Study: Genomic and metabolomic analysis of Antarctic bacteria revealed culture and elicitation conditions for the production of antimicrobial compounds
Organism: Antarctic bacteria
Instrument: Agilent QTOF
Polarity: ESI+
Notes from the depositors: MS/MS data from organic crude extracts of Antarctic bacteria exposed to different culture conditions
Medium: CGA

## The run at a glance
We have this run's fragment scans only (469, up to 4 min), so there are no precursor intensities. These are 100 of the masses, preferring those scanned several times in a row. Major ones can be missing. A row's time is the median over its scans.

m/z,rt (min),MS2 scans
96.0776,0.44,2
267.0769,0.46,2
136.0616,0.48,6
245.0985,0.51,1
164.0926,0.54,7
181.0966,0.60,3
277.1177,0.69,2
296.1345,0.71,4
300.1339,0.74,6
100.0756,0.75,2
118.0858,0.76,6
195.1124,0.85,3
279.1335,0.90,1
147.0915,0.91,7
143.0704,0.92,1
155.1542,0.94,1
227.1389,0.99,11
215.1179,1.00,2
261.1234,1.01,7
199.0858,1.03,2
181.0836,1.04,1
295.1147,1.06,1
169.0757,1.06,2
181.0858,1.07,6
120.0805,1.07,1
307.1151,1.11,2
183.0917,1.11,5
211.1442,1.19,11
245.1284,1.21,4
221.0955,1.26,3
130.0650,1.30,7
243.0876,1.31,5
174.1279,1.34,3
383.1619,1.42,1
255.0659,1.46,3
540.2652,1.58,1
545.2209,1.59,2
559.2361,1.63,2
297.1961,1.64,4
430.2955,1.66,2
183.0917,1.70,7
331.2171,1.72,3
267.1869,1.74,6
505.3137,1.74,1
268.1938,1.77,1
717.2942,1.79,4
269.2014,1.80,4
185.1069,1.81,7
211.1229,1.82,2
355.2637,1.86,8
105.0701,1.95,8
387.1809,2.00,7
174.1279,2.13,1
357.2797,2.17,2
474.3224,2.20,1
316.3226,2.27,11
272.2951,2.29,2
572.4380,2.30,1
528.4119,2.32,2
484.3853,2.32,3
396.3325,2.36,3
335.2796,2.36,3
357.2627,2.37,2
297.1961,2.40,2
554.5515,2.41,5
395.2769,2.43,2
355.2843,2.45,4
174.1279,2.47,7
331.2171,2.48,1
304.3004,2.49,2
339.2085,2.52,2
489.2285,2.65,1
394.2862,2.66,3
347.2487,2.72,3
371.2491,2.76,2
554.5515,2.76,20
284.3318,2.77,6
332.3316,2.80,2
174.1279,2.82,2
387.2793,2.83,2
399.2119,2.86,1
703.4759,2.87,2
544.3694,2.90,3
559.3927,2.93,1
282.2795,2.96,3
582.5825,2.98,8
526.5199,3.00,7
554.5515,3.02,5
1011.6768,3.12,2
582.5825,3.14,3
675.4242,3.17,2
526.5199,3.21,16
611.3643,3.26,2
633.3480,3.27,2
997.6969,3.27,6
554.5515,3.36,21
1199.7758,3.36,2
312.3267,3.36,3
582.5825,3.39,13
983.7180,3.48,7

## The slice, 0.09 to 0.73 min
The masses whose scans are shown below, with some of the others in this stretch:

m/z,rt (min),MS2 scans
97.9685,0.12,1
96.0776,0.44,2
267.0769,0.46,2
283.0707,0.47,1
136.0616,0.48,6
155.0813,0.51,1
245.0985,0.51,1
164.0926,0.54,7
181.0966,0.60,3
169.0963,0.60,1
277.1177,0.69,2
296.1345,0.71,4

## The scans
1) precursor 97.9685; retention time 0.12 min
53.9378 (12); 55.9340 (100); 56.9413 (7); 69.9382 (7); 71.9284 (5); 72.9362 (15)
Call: Likely inorganic or metal-containing ion. Confidence 0.80.

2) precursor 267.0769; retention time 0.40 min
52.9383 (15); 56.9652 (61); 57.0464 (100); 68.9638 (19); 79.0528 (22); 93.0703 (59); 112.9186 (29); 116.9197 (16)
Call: Tentative composition C15H11N2O3+. This scan alone may not settle the call. Some main peaks are unassigned, so the spectrum may be mixed.

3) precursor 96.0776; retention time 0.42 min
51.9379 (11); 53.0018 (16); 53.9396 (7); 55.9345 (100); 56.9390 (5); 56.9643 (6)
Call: Likely inorganic or metal-containing ion. This scan alone may not settle the call. Confidence 0.78.

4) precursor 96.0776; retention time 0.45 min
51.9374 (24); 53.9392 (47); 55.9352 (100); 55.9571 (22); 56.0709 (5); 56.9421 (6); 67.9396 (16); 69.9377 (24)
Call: Likely inorganic or metal-containing ion. Confidence 0.80.

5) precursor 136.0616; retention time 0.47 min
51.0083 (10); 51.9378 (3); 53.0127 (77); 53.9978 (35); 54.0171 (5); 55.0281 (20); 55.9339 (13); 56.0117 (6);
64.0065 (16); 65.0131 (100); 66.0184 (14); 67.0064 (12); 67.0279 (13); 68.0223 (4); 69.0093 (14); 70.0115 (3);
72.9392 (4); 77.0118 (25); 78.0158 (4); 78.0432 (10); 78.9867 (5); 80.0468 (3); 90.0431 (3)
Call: The ion is C5H6N5+. This scan alone may not settle the call. Confidence 0.97.
Peaks: 53.0127 C2HN2+ (loss of C3H5N3); 55.0281 C2H3N2+ (loss of C3H3N3); 65.0131 C3HN2+ (loss of C2H5N3); 67.0279 C3H3N2+ (loss of C2H3N3); 77.0118 C4HN2+ (loss of CH5N3)

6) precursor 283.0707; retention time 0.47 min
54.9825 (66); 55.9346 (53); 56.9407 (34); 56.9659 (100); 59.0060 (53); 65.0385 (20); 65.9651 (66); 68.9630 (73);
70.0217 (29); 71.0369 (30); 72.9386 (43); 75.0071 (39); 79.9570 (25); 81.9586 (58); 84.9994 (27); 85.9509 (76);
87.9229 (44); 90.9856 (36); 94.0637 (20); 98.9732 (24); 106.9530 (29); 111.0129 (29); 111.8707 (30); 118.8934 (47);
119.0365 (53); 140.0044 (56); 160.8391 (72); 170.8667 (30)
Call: Fragments with one fitting formula: 75.0071 C2H3O3+, 65.0385 C5H5+. No formula scored well. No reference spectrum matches.

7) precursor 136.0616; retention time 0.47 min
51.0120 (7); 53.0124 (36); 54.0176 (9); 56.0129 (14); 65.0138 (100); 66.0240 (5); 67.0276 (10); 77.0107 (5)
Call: The ion is C5H6N5+. Confidence 1.00.
Peaks: 53.0124 C2HN2+ (loss of C3H5N3); 65.0138 C3HN2+ (loss of C2H5N3); 67.0276 C3H3N2+ (loss of C2H3N3)

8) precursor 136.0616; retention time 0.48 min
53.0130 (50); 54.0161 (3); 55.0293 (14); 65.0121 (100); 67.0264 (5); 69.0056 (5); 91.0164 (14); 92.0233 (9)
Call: The ion is C5H6N5+. Confidence 1.00.
Peaks: 53.0130 C2HN2+ (loss of C3H5N3); 55.0293 C2H3N2+ (loss of C3H3N3); 65.0121 C3HN2+ (loss of C2H5N3); 92.0233 C4H2N3+ (loss of CH4N2)

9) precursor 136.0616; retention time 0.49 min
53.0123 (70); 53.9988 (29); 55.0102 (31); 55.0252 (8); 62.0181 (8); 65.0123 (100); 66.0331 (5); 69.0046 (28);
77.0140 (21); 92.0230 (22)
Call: The ion is C5H6N5+. Confidence 1.00.
Peaks: 53.0123 C2HN2+ (loss of C3H5N3); 65.0123 C3HN2+ (loss of C2H5N3); 77.0140 C4HN2+ (loss of CH5N3); 92.0230 C4H2N3+ (loss of CH4N2)

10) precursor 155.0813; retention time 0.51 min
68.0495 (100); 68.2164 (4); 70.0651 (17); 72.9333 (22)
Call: Ion C7H11N2O2+, likely [M+H]+ of C7H10N2O2; structure open. Confidence 0.75.
Ranked candidates for C7H10N2O2 [M+H]+: 17% Cyclo-prolylglycine, O=C1NCC(=O)N2CCCC12; 4% CN1C(=O)C2CNCC2C1=O; 79% something else
Peaks: 68.0495 C4H6N+ (loss of C3H5NO2); 70.0651 C4H8N+ (loss of C3H3NO2)

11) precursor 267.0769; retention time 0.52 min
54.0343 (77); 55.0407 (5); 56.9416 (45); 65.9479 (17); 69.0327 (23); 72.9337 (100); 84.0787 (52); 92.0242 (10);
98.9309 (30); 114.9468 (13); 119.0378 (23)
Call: Tentative composition C15H11N2O3+. This scan alone may not settle the call. Some main peaks are unassigned, so the spectrum may be mixed.

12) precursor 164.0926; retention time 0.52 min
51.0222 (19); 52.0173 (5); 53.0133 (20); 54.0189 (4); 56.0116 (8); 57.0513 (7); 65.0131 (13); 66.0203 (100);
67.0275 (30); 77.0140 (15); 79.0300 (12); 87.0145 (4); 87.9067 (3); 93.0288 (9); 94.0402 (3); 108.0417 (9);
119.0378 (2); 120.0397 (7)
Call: [M+H]+ of C7H9N5, probably 6-dimethylaminopurine, CN(C)c1ncnc2nc[nH]c12. Confidence 0.84.
Ranked candidates for C7H9N5 [M+H]+: 84% 6-dimethylaminopurine, CN(C)c1ncnc2nc[nH]c12; 16% something else
Peaks: 51.0222 C4H3+; 52.0173 C3H2N+; 53.0133 C2HN2+; 65.0131 C3HN2+ (loss of C4H9N3); 67.0275 C3H3N2+ (loss of C4H7N3); 77.0140 C4HN2+ (loss of C3H9N3); 79.0300 C4H3N2+ (loss of C3H7N3)

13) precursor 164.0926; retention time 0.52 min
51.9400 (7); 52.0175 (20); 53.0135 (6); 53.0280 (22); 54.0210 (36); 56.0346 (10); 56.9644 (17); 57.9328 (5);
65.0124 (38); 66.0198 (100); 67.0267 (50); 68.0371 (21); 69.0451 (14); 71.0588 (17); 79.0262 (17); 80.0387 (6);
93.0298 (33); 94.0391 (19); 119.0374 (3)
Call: [M+H]+ of C7H9N5, probably 6-dimethylaminopurine, CN(C)c1ncnc2nc[nH]c12. Confidence 0.86.
Ranked candidates for C7H9N5 [M+H]+: 86% 6-dimethylaminopurine, CN(C)c1ncnc2nc[nH]c12; 14% something else
Peaks: 52.0175 C3H2N+; 53.0135 C2HN2+; 65.0124 C3HN2+ (loss of C4H9N3); 69.0451 C3H5N2+ (loss of C4H5N3); 71.0588 C3H7N2+ (loss of C4H3N3); 94.0391 C4H4N3+ (loss of C3H6N2)

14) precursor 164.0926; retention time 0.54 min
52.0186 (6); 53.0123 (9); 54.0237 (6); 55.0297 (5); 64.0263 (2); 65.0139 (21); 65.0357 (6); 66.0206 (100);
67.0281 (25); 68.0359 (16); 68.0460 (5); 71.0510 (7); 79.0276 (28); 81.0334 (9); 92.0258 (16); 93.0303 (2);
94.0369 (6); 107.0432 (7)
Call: [M+H]+ of C7H9N5, probably 6-dimethylaminopurine, CN(C)c1ncnc2nc[nH]c12. Confidence 0.86.
Ranked candidates for C7H9N5 [M+H]+: 86% 6-dimethylaminopurine, CN(C)c1ncnc2nc[nH]c12; 14% something else
Peaks: 52.0186 C3H2N+; 53.0123 C2HN2+; 55.0297 C2H3N2+; 65.0139 C3HN2+ (loss of C4H9N3); 67.0281 C3H3N2+ (loss of C4H7N3); 79.0276 C4H3N2+ (loss of C3H7N3)

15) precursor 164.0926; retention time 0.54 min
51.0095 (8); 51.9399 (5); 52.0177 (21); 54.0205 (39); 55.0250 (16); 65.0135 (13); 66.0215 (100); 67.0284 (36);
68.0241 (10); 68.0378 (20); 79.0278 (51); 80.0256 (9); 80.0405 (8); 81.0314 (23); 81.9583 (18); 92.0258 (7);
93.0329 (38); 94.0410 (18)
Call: [M+H]+ of C7H9N5, probably 6-dimethylaminopurine, CN(C)c1ncnc2nc[nH]c12. Confidence 0.84.
Ranked candidates for C7H9N5 [M+H]+: 84% 6-dimethylaminopurine, CN(C)c1ncnc2nc[nH]c12; 16% something else
Peaks: 52.0177 C3H2N+; 65.0135 C3HN2+ (loss of C4H9N3); 67.0284 C3H3N2+ (loss of C4H7N3); 79.0278 C4H3N2+ (loss of C3H7N3); 80.0256 C3H2N3+ (loss of C4H8N2); 94.0410 C4H4N3+ (loss of C3H6N2)

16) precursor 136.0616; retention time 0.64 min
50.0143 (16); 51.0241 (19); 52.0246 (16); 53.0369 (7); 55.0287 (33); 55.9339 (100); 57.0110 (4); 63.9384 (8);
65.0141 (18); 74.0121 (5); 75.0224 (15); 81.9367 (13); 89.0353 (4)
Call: The ion is C5H6N5+. This scan alone may not settle the call. Some main peaks are unassigned, so the spectrum may be mixed.

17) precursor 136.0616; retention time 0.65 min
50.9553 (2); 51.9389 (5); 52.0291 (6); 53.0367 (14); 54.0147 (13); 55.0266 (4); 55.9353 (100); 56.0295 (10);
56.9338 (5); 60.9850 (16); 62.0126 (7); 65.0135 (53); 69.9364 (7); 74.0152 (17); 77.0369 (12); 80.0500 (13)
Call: Tentative composition C5H6N5+. Some main peaks are unassigned, so the spectrum may be mixed.

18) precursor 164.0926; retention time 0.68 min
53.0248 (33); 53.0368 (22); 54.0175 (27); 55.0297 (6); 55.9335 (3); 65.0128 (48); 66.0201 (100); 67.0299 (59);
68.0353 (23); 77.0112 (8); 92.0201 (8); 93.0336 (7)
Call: The ion is C7H10N5+. Confidence 1.00.
Peaks: 53.0368 C4H5+; 65.0128 C3HN2+ (loss of C4H9N3); 67.0299 C3H3N2+ (loss of C4H7N3)

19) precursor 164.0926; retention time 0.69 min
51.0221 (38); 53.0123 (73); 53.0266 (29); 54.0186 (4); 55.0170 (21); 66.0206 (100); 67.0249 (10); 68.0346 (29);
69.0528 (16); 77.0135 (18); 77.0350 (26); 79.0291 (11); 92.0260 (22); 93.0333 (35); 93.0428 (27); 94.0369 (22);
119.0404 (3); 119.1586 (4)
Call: Ion C7H10N5+, likely [M+H]+ of C7H9N5; structure open. Confidence 0.93.
Ranked candidates: 39% 6-dimethylaminopurine, CN(C)c1ncnc2nc[nH]c12 as [M+H]+; 4% 1,3-dimethyl-7H-purin-3-ium-6-imine, Cn1c[n+](C)c2nc[nH]c2c1=N as [M]+; 57% something else
Peaks: 51.0221 C4H3+; 53.0123 C2HN2+; 77.0135 C4HN2+ (loss of C3H9N3); 79.0291 C4H3N2+ (loss of C3H7N3)

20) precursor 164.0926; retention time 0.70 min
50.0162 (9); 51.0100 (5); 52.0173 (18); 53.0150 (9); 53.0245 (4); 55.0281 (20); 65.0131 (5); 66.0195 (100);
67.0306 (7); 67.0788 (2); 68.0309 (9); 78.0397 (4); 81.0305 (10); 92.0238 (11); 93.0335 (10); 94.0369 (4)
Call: The ion is C7H10N5+. Confidence 0.96.
Peaks: 52.0173 C3H2N+; 55.0281 C2H3N2+; 65.0131 C3HN2+ (loss of C4H9N3); 92.0238 C4H2N3+ (loss of C3H8N2)

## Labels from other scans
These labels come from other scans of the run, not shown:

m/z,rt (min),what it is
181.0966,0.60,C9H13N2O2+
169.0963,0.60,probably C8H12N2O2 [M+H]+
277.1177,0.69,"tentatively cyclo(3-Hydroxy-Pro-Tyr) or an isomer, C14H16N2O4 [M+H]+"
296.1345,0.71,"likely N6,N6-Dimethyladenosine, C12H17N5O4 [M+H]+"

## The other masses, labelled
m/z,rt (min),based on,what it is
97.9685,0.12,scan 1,probably an inorganic or metal-containing ion
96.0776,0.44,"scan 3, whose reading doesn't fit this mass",unknown
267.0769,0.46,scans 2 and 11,tentatively C15H11N2O3+ (the spectrum may be mixed)
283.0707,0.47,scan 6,unknown
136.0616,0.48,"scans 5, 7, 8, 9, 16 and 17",probably C5H6N5+
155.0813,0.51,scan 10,probably C7H10N2O2 [M+H]+
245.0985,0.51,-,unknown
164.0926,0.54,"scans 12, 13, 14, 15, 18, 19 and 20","likely 6-dimethylaminopurine, C7H9N5 [M+H]+"